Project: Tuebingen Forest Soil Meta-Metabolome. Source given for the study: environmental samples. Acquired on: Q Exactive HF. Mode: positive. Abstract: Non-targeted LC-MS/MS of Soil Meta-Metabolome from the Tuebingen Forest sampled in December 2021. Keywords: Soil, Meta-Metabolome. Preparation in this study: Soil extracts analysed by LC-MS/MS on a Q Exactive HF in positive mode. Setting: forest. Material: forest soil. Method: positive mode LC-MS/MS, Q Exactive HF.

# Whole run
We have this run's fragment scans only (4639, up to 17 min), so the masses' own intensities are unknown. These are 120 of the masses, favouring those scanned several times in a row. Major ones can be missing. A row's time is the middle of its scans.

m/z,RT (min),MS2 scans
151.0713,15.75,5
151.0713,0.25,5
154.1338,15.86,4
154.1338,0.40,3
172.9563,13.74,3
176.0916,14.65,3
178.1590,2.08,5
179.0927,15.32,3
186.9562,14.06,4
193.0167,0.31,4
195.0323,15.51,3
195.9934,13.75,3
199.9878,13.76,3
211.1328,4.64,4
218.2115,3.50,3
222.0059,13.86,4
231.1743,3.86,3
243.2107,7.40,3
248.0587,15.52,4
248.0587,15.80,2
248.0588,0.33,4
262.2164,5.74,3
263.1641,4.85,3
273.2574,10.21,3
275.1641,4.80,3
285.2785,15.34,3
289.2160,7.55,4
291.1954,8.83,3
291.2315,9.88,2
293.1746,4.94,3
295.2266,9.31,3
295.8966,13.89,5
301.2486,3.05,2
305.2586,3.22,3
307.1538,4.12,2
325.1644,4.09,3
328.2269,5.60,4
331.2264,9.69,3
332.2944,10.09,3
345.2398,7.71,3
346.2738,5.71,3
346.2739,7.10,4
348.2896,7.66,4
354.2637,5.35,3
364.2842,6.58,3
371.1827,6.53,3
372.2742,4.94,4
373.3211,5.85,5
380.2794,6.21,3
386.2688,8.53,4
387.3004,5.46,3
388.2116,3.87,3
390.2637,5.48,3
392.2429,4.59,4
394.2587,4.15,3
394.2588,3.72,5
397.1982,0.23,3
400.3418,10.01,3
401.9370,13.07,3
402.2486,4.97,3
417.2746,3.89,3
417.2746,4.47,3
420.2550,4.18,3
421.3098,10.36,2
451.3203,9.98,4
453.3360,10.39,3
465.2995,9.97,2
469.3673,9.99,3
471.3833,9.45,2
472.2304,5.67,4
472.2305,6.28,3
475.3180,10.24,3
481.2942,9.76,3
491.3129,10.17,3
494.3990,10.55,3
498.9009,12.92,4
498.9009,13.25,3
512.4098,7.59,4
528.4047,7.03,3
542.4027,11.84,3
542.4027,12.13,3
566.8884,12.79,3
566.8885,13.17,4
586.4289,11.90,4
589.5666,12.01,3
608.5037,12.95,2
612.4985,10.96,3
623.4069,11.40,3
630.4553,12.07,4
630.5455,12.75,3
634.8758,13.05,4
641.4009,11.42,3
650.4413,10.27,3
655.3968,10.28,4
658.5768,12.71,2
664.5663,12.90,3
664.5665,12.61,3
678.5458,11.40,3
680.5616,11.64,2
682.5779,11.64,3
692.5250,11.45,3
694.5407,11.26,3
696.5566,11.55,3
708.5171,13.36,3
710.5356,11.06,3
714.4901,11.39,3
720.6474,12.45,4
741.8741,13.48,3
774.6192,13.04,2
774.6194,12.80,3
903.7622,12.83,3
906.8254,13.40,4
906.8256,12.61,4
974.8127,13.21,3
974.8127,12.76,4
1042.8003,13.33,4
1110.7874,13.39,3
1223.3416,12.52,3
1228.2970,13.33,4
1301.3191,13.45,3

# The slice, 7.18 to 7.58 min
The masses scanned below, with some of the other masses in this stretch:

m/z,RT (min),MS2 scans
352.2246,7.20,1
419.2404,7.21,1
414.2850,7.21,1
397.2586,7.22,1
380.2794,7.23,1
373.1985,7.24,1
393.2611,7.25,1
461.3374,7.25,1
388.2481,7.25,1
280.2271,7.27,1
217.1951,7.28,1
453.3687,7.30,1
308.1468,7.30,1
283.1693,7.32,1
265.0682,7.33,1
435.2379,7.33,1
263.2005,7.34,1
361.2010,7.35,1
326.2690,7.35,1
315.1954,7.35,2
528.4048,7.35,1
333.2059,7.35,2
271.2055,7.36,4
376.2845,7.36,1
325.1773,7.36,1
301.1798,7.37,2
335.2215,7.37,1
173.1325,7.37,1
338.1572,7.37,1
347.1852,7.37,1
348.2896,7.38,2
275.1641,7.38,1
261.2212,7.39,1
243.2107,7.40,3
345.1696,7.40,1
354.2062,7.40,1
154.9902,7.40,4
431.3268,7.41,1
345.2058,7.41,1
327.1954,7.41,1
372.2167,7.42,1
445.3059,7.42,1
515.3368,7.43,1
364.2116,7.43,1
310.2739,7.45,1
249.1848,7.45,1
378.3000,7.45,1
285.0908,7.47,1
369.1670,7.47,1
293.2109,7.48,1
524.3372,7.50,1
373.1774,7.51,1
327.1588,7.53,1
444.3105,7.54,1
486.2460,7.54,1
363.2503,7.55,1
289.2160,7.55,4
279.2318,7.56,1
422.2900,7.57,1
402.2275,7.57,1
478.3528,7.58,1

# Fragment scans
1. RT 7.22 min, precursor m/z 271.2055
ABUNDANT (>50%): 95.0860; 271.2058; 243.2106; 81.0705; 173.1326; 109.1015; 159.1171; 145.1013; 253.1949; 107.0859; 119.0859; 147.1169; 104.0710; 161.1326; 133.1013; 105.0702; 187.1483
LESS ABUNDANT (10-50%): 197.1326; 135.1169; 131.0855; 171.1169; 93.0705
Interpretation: The ion is C19H27O+. (p = 1.00).
Annotated peaks: 271.2058 = C19H27O+ precursor; 253.1949 = C19H25+ (H2O lost); 243.2106 = C18H27+ (CO lost); 197.1326 = C15H17+ (C4H10O lost); 187.1483 = C14H19+ (C5H8O lost); 171.1169 = C13H15+; 161.1326 = C12H17+; 119.0859 = C9H11+; 109.1015 = C8H13+; 107.0859 = C8H11+; 105.0702 = C8H9+; 95.0860 = C7H11+; 93.0705 = C7H9+; 81.0705 = C6H9+

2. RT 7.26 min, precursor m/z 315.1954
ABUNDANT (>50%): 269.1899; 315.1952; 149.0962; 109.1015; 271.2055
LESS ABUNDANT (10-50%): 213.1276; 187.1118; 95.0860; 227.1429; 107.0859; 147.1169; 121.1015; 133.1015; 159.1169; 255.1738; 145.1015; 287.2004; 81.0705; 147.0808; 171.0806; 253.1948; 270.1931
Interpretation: The ion is C20H27O3+. (p = 1.00).
Annotated peaks: 315.1952 = C20H27O3+ precursor; 287.2004 = C19H27O2+ (CO lost); 271.2055 = C19H27O+ (CO2 lost); 269.1899 = C19H25O+ (CH2O2 lost); 255.1738 = C18H23O+ (C2H4O2 lost); 253.1948 = C19H25+ (CH2O3 lost); 227.1429 = C16H19O+ (C4H8O2 lost); 213.1276 = C15H17O+; 187.1118 = C13H15O+; 171.0806 = C12H11O+; 149.0962 = C10H13O+; 147.0808 = C10H11O+; 109.1015 = C8H13+; 107.0859 = C8H11+; 95.0860 = C7H11+; 81.0705 = C6H9+

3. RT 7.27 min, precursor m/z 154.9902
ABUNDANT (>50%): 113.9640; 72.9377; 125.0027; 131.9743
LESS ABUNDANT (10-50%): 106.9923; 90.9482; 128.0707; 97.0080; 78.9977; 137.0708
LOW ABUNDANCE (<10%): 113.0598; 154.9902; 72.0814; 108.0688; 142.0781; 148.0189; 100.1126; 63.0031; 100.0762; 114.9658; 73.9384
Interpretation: Likely iron adduct ion: FeC4H7N2O+. (p = 0.90)

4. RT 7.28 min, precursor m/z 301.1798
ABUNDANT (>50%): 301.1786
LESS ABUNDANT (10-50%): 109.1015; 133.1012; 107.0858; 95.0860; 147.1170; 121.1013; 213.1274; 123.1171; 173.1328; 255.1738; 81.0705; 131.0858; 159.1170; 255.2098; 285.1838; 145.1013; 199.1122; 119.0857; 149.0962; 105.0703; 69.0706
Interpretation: Level 3: related to the [M+H]+ ion of 9-hydroxy-1,4a-dimethyl-7-propan-2-yl-2,3,4,9,10,10a-hexahydrophenanthrene-1-carboxylic acid, CC(C)c1ccc2c(c1)C(O)CC1C(C)(C(=O)O)CCCC21C, with -CH4 (-16.0313 Da). Ion C19H25O3+, neutral C19H24O3. The formula is firmer than the structure.
Annotated peaks: 301.1786 = C19H25O3+ precursor; 213.1274 = C15H17O+ (C4H8O2 lost); 199.1122 = C14H15O+; 149.0962 = C10H13O+; 119.0857 = C9H11+; 109.1015 = C8H13+; 107.0858 = C8H11+; 105.0703 = C8H9+; 95.0860 = C7H11+; 81.0705 = C6H9+; 69.0706 = C5H9+

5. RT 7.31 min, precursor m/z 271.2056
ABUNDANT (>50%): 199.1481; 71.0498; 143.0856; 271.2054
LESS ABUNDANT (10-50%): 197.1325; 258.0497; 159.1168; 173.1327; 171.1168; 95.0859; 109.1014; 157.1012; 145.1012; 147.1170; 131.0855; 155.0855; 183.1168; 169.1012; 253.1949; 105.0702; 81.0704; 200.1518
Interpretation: The ion is C19H27O+. (p = 1.00).
Annotated peaks: 271.2054 = C19H27O+ precursor; 253.1949 = C19H25+ (H2O lost); 199.1481 = C15H19+ (C4H8O lost); 197.1325 = C15H17+ (C4H10O lost); 183.1168 = C14H15+ (C5H12O lost); 171.1168 = C13H15+; 169.1012 = C13H13+; 157.1012 = C12H13+; 155.0855 = C12H11+; 143.0856 = C11H11+; 109.1014 = C8H13+; 105.0702 = C8H9+; 95.0859 = C7H11+; 81.0704 = C6H9+; 71.0498 = C4H7O+

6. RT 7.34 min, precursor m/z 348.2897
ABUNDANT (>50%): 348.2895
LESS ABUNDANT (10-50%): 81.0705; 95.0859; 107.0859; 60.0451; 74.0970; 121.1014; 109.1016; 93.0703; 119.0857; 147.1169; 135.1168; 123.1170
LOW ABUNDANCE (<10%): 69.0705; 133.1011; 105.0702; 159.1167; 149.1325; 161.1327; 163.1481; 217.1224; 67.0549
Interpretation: The ion is C22H38NO2+. (p = 1.00).
Annotated peaks: 348.2895 = C22H38NO2+ precursor; 163.1481 = C12H19+; 161.1327 = C12H17+; 149.1325 = C11H17+; 119.0857 = C9H11+; 109.1016 = C8H13+; 107.0859 = C8H11+; 105.0702 = C8H9+; 95.0859 = C7H11+; 93.0703 = C7H9+; 81.0705 = C6H9+; 69.0705 = C5H9+; 67.0549 = C5H7+

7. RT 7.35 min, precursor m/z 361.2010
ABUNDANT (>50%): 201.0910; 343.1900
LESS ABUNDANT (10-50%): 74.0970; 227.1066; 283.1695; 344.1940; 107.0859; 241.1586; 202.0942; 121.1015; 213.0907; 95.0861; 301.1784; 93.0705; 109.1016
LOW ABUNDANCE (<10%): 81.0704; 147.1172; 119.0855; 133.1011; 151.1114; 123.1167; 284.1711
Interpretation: C21H29O5+; most likely C21H28O5 as [M+H]+. No structure assigned. (p = 0.96). Class: Prenol lipids.
Annotated peaks: 343.1900 = C21H27O4+ (H2O lost); 283.1695 = C19H23O2+ (C2H6O3 lost); 241.1586 = C17H21O+; 227.1066 = C15H15O2+; 213.0907 = C14H13O2+; 201.0910 = C13H13O2+; 151.1114 = C10H15O+; 119.0855 = C9H11+; 109.1016 = C8H13+; 107.0859 = C8H11+; 95.0861 = C7H11+; 93.0705 = C7H9+; 81.0704 = C6H9+
Candidates for C21H28O5 [M+H]+, with the chance of each: COC(=O)C1(C)CCCC2(C)c3ccc(C(C)(C)OO)cc3C(=O)CC12 (7%); COC(=O)C1(C)CCCC2(C)c3cc(OC)cc(CCO)c3C(=O)CC12 (5%); not listed (88%)

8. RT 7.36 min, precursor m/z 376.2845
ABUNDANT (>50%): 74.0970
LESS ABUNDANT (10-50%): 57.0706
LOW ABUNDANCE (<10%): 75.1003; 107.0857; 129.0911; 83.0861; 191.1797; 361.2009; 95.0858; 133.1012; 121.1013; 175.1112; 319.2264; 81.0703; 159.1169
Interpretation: The ion is C23H38NO3+. (p = 0.99).
Annotated peaks: 129.0911 = C7H13O2+; 107.0857 = C8H11+; 74.0970 = C4H12N+; 57.0706 = C4H9+

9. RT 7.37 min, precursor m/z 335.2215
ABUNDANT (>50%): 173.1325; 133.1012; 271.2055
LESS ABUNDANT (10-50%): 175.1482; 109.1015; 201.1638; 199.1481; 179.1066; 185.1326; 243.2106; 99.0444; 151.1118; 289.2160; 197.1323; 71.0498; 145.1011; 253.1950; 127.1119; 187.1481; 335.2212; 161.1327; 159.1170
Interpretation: C20H31O4+; most likely C20H30O4 as [M+H]+. No structure assigned. (p = 0.96).
Annotated peaks: 335.2212 = C20H31O4+ precursor; 289.2160 = C19H29O2+ (CH2O2 lost); 271.2055 = C19H27O+ (CH2O2 + H2O lost); 253.1950 = C19H25+; 243.2106 = C18H27+ (C2H4O4 lost); 201.1638 = C15H21+; 199.1481 = C15H19+; 187.1481 = C14H19+; 185.1326 = C14H17+; 179.1066 = C11H15O2+; 175.1482 = C13H19+; 161.1327 = C12H17+; 151.1118 = C10H15O+; 127.1119 = C8H15O+; 109.1015 = C8H13+; 99.0444 = C5H7O2+; 71.0498 = C4H7O+

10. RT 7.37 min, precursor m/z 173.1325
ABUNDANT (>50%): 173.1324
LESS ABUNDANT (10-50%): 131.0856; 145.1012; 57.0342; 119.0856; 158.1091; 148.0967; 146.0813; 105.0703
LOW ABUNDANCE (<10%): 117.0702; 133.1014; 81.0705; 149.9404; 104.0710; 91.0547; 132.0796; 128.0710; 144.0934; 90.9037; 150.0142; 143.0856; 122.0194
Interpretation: The ion is C13H17+. (p = 0.96).
Annotated peaks: 158.1091 = C12H14+•; 144.0934 = C11H12+•; 143.0856 = C11H11+ (C2H6 lost); 119.0856 = C9H11+ (C4H6 lost); 117.0702 = C9H9+ (C4H8 lost); 105.0703 = C8H9+ (C5H8 lost); 91.0547 = C7H7+ (C6H10 lost); 81.0705 = C6H9+ (C7H8 lost)

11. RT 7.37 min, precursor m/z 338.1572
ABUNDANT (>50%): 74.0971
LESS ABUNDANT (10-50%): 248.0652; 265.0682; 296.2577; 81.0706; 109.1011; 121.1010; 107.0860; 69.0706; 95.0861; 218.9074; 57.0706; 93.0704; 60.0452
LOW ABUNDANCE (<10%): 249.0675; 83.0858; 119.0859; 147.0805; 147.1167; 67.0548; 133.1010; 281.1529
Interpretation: Small ions: 119.0859 C9H11+, 109.1011 C8H13+, 107.0860 C8H11+, 95.0861 C7H11+, 93.0704 C7H9+, 83.0858 C6H11+, 67.0548 C5H7+.

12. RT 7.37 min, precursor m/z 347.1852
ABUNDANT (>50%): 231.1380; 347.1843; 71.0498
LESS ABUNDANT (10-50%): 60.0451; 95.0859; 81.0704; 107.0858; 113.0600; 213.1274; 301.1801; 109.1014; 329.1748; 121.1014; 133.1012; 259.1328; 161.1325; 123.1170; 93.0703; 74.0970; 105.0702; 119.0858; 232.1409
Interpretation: The ion is C20H27O5+. (p = 1.00).
Annotated peaks: 347.1843 = C20H27O5+ precursor; 329.1748 = C20H25O4+ (H2O lost); 301.1801 = C19H25O3+ (CH2O2 lost); 259.1328 = C16H19O3+ (C4H8O2 lost); 231.1380 = C15H19O2+; 213.1274 = C15H17O+; 161.1325 = C12H17+; 119.0858 = C9H11+; 113.0600 = C6H9O2+; 109.1014 = C8H13+; 107.0858 = C8H11+; 105.0702 = C8H9+; 95.0859 = C7H11+; 93.0703 = C7H9+; 81.0704 = C6H9+; 71.0498 = C4H7O+

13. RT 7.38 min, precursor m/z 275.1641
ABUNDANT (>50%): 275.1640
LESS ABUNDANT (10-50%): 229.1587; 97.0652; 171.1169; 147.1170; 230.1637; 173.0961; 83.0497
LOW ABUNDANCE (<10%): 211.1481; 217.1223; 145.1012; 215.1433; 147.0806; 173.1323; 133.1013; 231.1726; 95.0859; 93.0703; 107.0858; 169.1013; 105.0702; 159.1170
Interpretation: The ion is C17H23O3+. (p = 1.00).
Annotated peaks: 275.1640 = C17H23O3+ precursor; 229.1587 = C16H21O+ (CH2O2 lost); 217.1223 = C14H17O2+ (C3H6O lost); 215.1433 = C15H19O+ (C2H4O2 lost); 211.1481 = C16H19+ (CH2O2 + H2O lost); 173.0961 = C12H13O+; 171.1169 = C13H15+; 169.1013 = C13H13+; 147.0806 = C10H11O+; 107.0858 = C8H11+; 105.0702 = C8H9+; 97.0652 = C6H9O+; 95.0859 = C7H11+; 93.0703 = C7H9+; 83.0497 = C5H7O+

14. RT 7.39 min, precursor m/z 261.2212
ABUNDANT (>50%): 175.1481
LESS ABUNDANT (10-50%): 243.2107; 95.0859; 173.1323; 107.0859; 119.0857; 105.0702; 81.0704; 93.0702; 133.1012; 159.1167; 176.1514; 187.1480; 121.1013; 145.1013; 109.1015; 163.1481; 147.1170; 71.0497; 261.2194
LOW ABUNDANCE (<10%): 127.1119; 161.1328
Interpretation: The ion is C18H29O+. A better scan would help confirm this. (p = 0.98).
Annotated peaks: 261.2194 = C18H29O+ precursor; 243.2107 = C18H27+ (H2O lost); 187.1480 = C14H19+ (C4H10O lost); 175.1481 = C13H19+ (C5H10O lost); 163.1481 = C12H19+ (C6H10O lost); 161.1328 = C12H17+; 127.1119 = C8H15O+; 119.0857 = C9H11+; 109.1015 = C8H13+; 107.0859 = C8H11+; 105.0702 = C8H9+; 95.0859 = C7H11+; 93.0702 = C7H9+; 81.0704 = C6H9+; 71.0497 = C4H7O+

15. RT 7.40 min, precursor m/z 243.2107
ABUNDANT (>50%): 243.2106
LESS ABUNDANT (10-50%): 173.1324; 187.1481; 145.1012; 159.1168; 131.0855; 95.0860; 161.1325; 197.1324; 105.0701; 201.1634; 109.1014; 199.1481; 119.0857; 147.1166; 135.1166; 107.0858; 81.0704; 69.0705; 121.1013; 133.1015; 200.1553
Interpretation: The ion is C18H27+. (p = 1.00).
Annotated peaks: 243.2106 = C18H27+ precursor; 201.1634 = C15H21+ (C3H6 lost); 200.1553 = C15H20+•; 199.1481 = C15H19+ (C3H8 lost); 187.1481 = C14H19+ (C4H8 lost); 161.1325 = C12H17+ (C6H10 lost); 119.0857 = C9H11+; 109.1014 = C8H13+; 107.0858 = C8H11+; 105.0701 = C8H9+; 95.0860 = C7H11+; 81.0704 = C6H9+; 69.0705 = C5H9+
Candidates for C18H28O [M+H-H2O]+, with the chance of each: CCC=CCC=CCC=CC=CC(O)CC=CCC (in silico) (4%); CCC=CCC=CC=CC(O)CC=CCC=CCC (in silico) (3%); CCC=CCC=CCC=CCC=CC=CC(O)CC (in silico) (3%); not listed (90%)

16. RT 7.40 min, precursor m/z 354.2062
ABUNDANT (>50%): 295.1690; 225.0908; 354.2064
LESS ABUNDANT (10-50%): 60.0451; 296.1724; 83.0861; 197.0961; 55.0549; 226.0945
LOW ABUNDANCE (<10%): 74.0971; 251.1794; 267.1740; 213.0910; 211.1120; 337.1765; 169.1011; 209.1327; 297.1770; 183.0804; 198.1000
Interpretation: Tentative composition C22H28NO3+. (p = 0.80).
Annotated peaks: 354.2064 = C22H28NO3+ precursor; 295.1690 = C20H23O2+ (C2H5NO lost); 267.1740 = C19H23O+ (C3H5NO2 lost); 251.1794 = C19H23+; 225.0908 = C15H13O2+; 213.0910 = C14H13O2+; 211.1120 = C15H15O+; 197.0961 = C14H13O+; 83.0861 = C6H11+; 74.0971 = C4H12N+; 60.0451 = C2H6NO+; 55.0549 = C4H7+

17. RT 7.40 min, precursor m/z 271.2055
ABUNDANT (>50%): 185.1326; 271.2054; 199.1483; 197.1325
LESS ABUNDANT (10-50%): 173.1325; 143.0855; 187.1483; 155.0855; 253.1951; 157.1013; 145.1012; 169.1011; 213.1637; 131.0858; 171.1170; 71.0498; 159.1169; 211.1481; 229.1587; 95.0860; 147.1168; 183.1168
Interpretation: The ion is C19H27O+. (p = 1.00).
Annotated peaks: 271.2054 = C19H27O+ precursor; 253.1951 = C19H25+ (H2O lost); 229.1587 = C16H21O+ (C3H6 lost); 213.1637 = C16H21+ (C3H6O lost); 211.1481 = C16H19+ (C3H8O lost); 199.1483 = C15H19+ (C4H8O lost); 197.1325 = C15H17+ (C4H10O lost); 187.1483 = C14H19+ (C5H8O lost); 185.1326 = C14H17+ (C5H10O lost); 183.1168 = C14H15+ (C5H12O lost); 171.1170 = C13H15+; 169.1011 = C13H13+; 157.1013 = C12H13+; 155.0855 = C12H11+; 143.0855 = C11H11+; 95.0860 = C7H11+; 71.0498 = C4H7O+

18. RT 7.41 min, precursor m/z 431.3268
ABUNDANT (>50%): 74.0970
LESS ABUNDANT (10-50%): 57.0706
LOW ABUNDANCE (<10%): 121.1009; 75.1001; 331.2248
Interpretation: Tentative composition C26H43N2O3+. Another ion of the same compound would help confirm this. (p = 0.77).
Annotated peaks: 74.0970 = C4H12N+; 57.0706 = C4H9+

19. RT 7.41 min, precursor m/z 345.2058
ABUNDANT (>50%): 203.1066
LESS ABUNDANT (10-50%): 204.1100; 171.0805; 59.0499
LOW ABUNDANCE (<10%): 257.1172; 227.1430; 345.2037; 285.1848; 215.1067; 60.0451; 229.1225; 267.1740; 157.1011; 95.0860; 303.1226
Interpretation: C21H29O4+; most likely C21H28O4 as [M+H]+. No structure assigned. (p = 0.93). Class: Prenol lipids.
Annotated peaks: 345.2037 = C21H29O4+ precursor; 285.1848 = C19H25O2+ (C2H4O2 lost); 257.1172 = C16H17O3+ (C5H12O lost); 229.1225 = C15H17O2+; 227.1430 = C16H19O+; 215.1067 = C14H15O2+; 203.1066 = C13H15O2+; 171.0805 = C12H11O+; 59.0499 = C3H7O+
Candidates for C21H28O4 [M+H]+, with the chance of each: Methyl 15-hydroxy-7-oxodehydroabietate, COC(=O)C1(C)CCCC2(C)c3ccc(C(C)(C)O)cc3C(=O)CC12 (38%); COC(=O)C1(C)CCCC2(C)c3cc(OC)c(C(C)=O)cc3CCC12 (27%); COC(=O)C1(C)CCCC2(C)c3cc(O)c(C(C)C)cc3C(=O)CC12 (5%); not listed (30%)

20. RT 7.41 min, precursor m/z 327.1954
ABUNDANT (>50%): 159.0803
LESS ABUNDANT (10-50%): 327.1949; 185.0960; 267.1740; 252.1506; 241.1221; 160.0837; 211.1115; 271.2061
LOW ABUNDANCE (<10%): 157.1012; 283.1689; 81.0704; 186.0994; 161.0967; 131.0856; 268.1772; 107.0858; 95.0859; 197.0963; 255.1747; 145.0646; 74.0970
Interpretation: C21H27O3+; most likely C21H26O3 as [M+H]+. No structure assigned. (p = 0.70).
Annotated peaks: 327.1949 = C21H27O3+ precursor; 283.1689 = C19H23O2+ (C2H4O lost); 271.2061 = C19H27O+ (C2O2 lost); 267.1740 = C19H23O+ (C2H4O2 lost); 252.1506 = C18H20O+•; 241.1221 = C16H17O2+ (C5H10O lost); 211.1115 = C15H15O+; 197.0963 = C14H13O+; 185.0960 = C13H13O+; 161.0967 = C11H13O+; 159.0803 = C11H11O+; 157.1012 = C12H13+; 107.0858 = C8H11+; 95.0859 = C7H11+; 81.0704 = C6H9+
Candidates for C21H26O3 [M+H]+, with the chance of each: COC(=O)C1(C)CCCC2(C)c3ccc(C=CC=O)cc3CCC12 (7%); C=C(C)c1ccc2c(c1)C(=O)CC1C(C)(C(=O)OC)CCCC21C (in silico) (6%); not listed (87%)

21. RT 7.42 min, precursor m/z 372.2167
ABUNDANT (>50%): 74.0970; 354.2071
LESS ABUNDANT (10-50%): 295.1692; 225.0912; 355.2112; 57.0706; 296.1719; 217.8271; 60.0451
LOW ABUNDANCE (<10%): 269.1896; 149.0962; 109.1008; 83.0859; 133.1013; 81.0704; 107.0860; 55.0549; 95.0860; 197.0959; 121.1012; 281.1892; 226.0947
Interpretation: The ion is C22H30NO4+. (p = 0.99).
Annotated peaks: 354.2071 = C22H28NO3+ (H2O lost); 295.1692 = C20H23O2+ (C2H7NO2 lost); 269.1896 = C19H25O+; 225.0912 = C15H13O2+; 197.0959 = C14H13O+; 149.0962 = C10H13O+; 109.1008 = C8H13+; 107.0860 = C8H11+; 95.0860 = C7H11+; 83.0859 = C6H11+; 81.0704 = C6H9+; 74.0970 = C4H12N+; 60.0451 = C2H6NO+; 57.0706 = C4H9+; 55.0549 = C4H7+

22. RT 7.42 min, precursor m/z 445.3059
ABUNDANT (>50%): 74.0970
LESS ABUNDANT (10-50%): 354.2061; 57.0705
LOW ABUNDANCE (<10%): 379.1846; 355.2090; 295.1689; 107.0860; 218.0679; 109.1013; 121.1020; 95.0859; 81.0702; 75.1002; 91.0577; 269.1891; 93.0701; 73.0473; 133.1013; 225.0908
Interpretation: Tentative composition C26H41N2O4+. (p = 0.68).
Annotated peaks: 109.1013 = C8H13+; 107.0860 = C8H11+; 95.0859 = C7H11+; 81.0702 = C6H9+; 74.0970 = C4H12N+; 57.0705 = C4H9+

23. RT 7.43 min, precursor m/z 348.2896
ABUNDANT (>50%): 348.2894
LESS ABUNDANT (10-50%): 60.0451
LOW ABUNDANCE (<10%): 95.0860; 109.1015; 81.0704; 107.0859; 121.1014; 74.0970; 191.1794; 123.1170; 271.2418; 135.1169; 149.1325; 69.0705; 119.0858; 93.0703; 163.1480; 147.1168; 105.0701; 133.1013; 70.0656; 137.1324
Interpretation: The ion is C22H38NO2+. (p = 0.99).
Annotated peaks: 348.2894 = C22H38NO2+ precursor; 271.2418 = C20H31+ (C2H7NO2 lost); 191.1794 = C14H23+; 163.1480 = C12H19+; 149.1325 = C11H17+; 137.1324 = C10H17+; 119.0858 = C9H11+; 109.1015 = C8H13+; 107.0859 = C8H11+; 105.0701 = C8H9+; 95.0860 = C7H11+; 93.0703 = C7H9+; 81.0704 = C6H9+; 74.0970 = C4H12N+; 70.0656 = C4H8N+; 69.0705 = C5H9+; 60.0451 = C2H6NO+

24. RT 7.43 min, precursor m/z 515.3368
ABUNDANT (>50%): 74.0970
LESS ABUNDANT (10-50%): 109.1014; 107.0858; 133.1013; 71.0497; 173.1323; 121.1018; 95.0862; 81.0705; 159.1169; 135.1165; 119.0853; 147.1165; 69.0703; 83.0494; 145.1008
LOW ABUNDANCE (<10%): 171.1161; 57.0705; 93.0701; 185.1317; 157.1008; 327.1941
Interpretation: C31H47O6+; most likely C31H46O6 as [M+H]+. No structure assigned. (p = 0.79).
Annotated peaks: 157.1008 = C12H13+; 119.0853 = C9H11+; 109.1014 = C8H13+; 107.0858 = C8H11+; 95.0862 = C7H11+; 93.0701 = C7H9+; 83.0494 = C5H7O+; 81.0705 = C6H9+; 71.0497 = C4H7O+; 69.0703 = C5H9+; 57.0705 = C4H9+
Candidates for C31H46O6 [M+H]+, with the chance of each: Simplifusidic acid I, CC(=O)OC1CC2(C)C(CC(=O)C3C4(C)CCC(O)C(C)C4CCC32C)C1=C(CCC=C(C)C)C(=O)O (8%); Globostellatic acid D, G, COC(C=CC(C)=CC=CC(C)=C1C(=O)CC2C1(C)CCC1C2(C)CCC(O)C1(C)C(=O)O)C(C)(C)O (5%); 3-keto Fusidic acid, CC(=O)OC1CC2(C)C(CC(O)C3C4(C)CCC(=O)C(C)C4CCC32C)C1=C(CCC=C(C)C)C(=O)O (5%); not listed (82%)

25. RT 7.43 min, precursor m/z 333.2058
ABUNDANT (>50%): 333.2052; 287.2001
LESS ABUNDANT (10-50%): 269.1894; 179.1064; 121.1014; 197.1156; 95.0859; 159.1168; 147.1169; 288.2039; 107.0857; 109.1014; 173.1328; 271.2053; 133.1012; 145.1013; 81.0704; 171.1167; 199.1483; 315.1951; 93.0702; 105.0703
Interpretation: C20H29O4+; most likely C20H28O4 as [M+H]+. No structure assigned. (p = 0.90).
Annotated peaks: 333.2052 = C20H29O4+ precursor; 315.1951 = C20H27O3+ (H2O lost); 287.2001 = C19H27O2+ (CH2O2 lost); 271.2053 = C19H27O+ (CH2O3 lost); 199.1483 = C15H19+; 179.1064 = C11H15O2+; 171.1167 = C13H15+; 109.1014 = C8H13+; 107.0857 = C8H11+; 105.0703 = C8H9+; 95.0859 = C7H11+; 93.0702 = C7H9+; 81.0704 = C6H9+

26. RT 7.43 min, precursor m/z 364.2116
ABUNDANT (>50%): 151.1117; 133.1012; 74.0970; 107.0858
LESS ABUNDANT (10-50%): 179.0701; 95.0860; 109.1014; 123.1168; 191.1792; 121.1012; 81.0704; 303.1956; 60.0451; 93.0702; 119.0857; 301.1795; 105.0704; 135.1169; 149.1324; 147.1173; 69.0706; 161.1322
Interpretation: The ion is C20H30NO5+. (p = 1.00).
Annotated peaks: 303.1956 = C19H27O3+ (CH3NO2 lost); 301.1795 = C19H25O3+ (CH5NO2 lost); 191.1792 = C14H23+; 179.0701 = C10H11O3+; 161.1322 = C12H17+; 151.1117 = C10H15O+; 149.1324 = C11H17+; 119.0857 = C9H11+; 109.1014 = C8H13+; 107.0858 = C8H11+; 105.0704 = C8H9+; 95.0860 = C7H11+; 93.0702 = C7H9+; 81.0704 = C6H9+; 69.0706 = C5H9+

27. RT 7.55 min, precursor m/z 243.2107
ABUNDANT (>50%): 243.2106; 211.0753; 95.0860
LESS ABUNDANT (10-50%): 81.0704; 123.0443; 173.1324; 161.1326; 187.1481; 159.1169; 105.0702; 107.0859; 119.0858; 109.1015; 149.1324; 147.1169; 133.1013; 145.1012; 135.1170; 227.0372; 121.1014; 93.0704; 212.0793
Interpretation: Tentative composition C18H27+. (p = 0.62).
Annotated peaks: 243.2106 = C18H27+ precursor; 187.1481 = C14H19+ (C4H8 lost); 161.1326 = C12H17+ (C6H10 lost); 149.1324 = C11H17+ (C7H10 lost); 119.0858 = C9H11+; 109.1015 = C8H13+; 107.0859 = C8H11+; 105.0702 = C8H9+; 95.0860 = C7H11+; 93.0704 = C7H9+; 81.0704 = C6H9+

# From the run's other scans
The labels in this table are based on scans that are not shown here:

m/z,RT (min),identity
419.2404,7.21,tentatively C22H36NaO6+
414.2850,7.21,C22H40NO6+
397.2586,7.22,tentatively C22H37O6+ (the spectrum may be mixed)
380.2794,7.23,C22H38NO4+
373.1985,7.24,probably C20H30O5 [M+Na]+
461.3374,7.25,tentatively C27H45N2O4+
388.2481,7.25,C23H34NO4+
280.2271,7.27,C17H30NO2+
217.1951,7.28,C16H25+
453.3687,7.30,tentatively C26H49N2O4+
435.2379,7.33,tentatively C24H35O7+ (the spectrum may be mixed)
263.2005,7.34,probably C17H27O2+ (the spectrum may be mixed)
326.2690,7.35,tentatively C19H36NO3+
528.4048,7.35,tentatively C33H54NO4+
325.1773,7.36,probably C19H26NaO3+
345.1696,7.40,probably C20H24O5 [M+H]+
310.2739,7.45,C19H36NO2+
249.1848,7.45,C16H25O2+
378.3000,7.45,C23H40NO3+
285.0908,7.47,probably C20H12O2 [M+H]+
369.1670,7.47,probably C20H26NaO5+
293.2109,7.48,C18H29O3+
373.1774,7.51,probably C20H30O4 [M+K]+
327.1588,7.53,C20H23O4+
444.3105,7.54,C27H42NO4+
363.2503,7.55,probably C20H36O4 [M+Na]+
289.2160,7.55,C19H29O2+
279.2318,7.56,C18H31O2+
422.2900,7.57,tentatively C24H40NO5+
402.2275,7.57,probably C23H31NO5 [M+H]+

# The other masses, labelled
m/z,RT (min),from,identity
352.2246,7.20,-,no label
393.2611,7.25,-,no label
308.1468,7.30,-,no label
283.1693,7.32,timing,probably [M+H-H2O]+ of the molecule that gives 301.1798 (C19H24O3)
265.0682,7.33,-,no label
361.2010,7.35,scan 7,probably C21H28O5 [M+H]+
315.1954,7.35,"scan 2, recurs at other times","C20H27O3+ (perhaps background, or a peak's tail)"
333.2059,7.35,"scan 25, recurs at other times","probably C20H28O4 [M+H]+ (perhaps background, or a peak's tail)"
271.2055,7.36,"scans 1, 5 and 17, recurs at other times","C19H27O+ (perhaps background, or a peak's tail)"
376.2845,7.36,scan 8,C23H38NO3+
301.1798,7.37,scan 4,probably C19H24O3 [M+H]+
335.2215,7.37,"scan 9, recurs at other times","probably C20H30O4 [M+H]+ (perhaps background, or a peak's tail)"
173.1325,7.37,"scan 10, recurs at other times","C13H17+ (perhaps background, or a peak's tail)"
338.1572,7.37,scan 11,no label
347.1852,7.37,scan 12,C20H27O5+
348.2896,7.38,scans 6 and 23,C22H38NO2+
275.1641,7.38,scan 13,C17H23O3+
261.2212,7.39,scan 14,probably C18H29O+
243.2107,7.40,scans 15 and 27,C18H27+
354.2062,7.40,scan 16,tentatively C22H28NO3+
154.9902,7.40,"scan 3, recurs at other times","probably an iron adduct ion (perhaps background, or a peak's tail)"
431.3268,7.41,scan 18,tentatively C26H43N2O3+
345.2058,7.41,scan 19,probably C21H28O4 [M+H]+
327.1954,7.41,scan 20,probably C21H26O3 [M+H]+
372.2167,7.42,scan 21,C22H30NO4+
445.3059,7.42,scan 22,tentatively C26H41N2O4+
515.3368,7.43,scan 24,probably C31H46O6 [M+H]+
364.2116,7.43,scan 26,C20H30NO5+
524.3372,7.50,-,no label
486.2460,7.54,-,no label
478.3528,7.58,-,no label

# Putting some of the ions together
- At 7.37 min, 2 masses probably come from one molecule, C19H24O3: 301.1798 [M+H]+ and 283.1693 [M+H-H2O]+.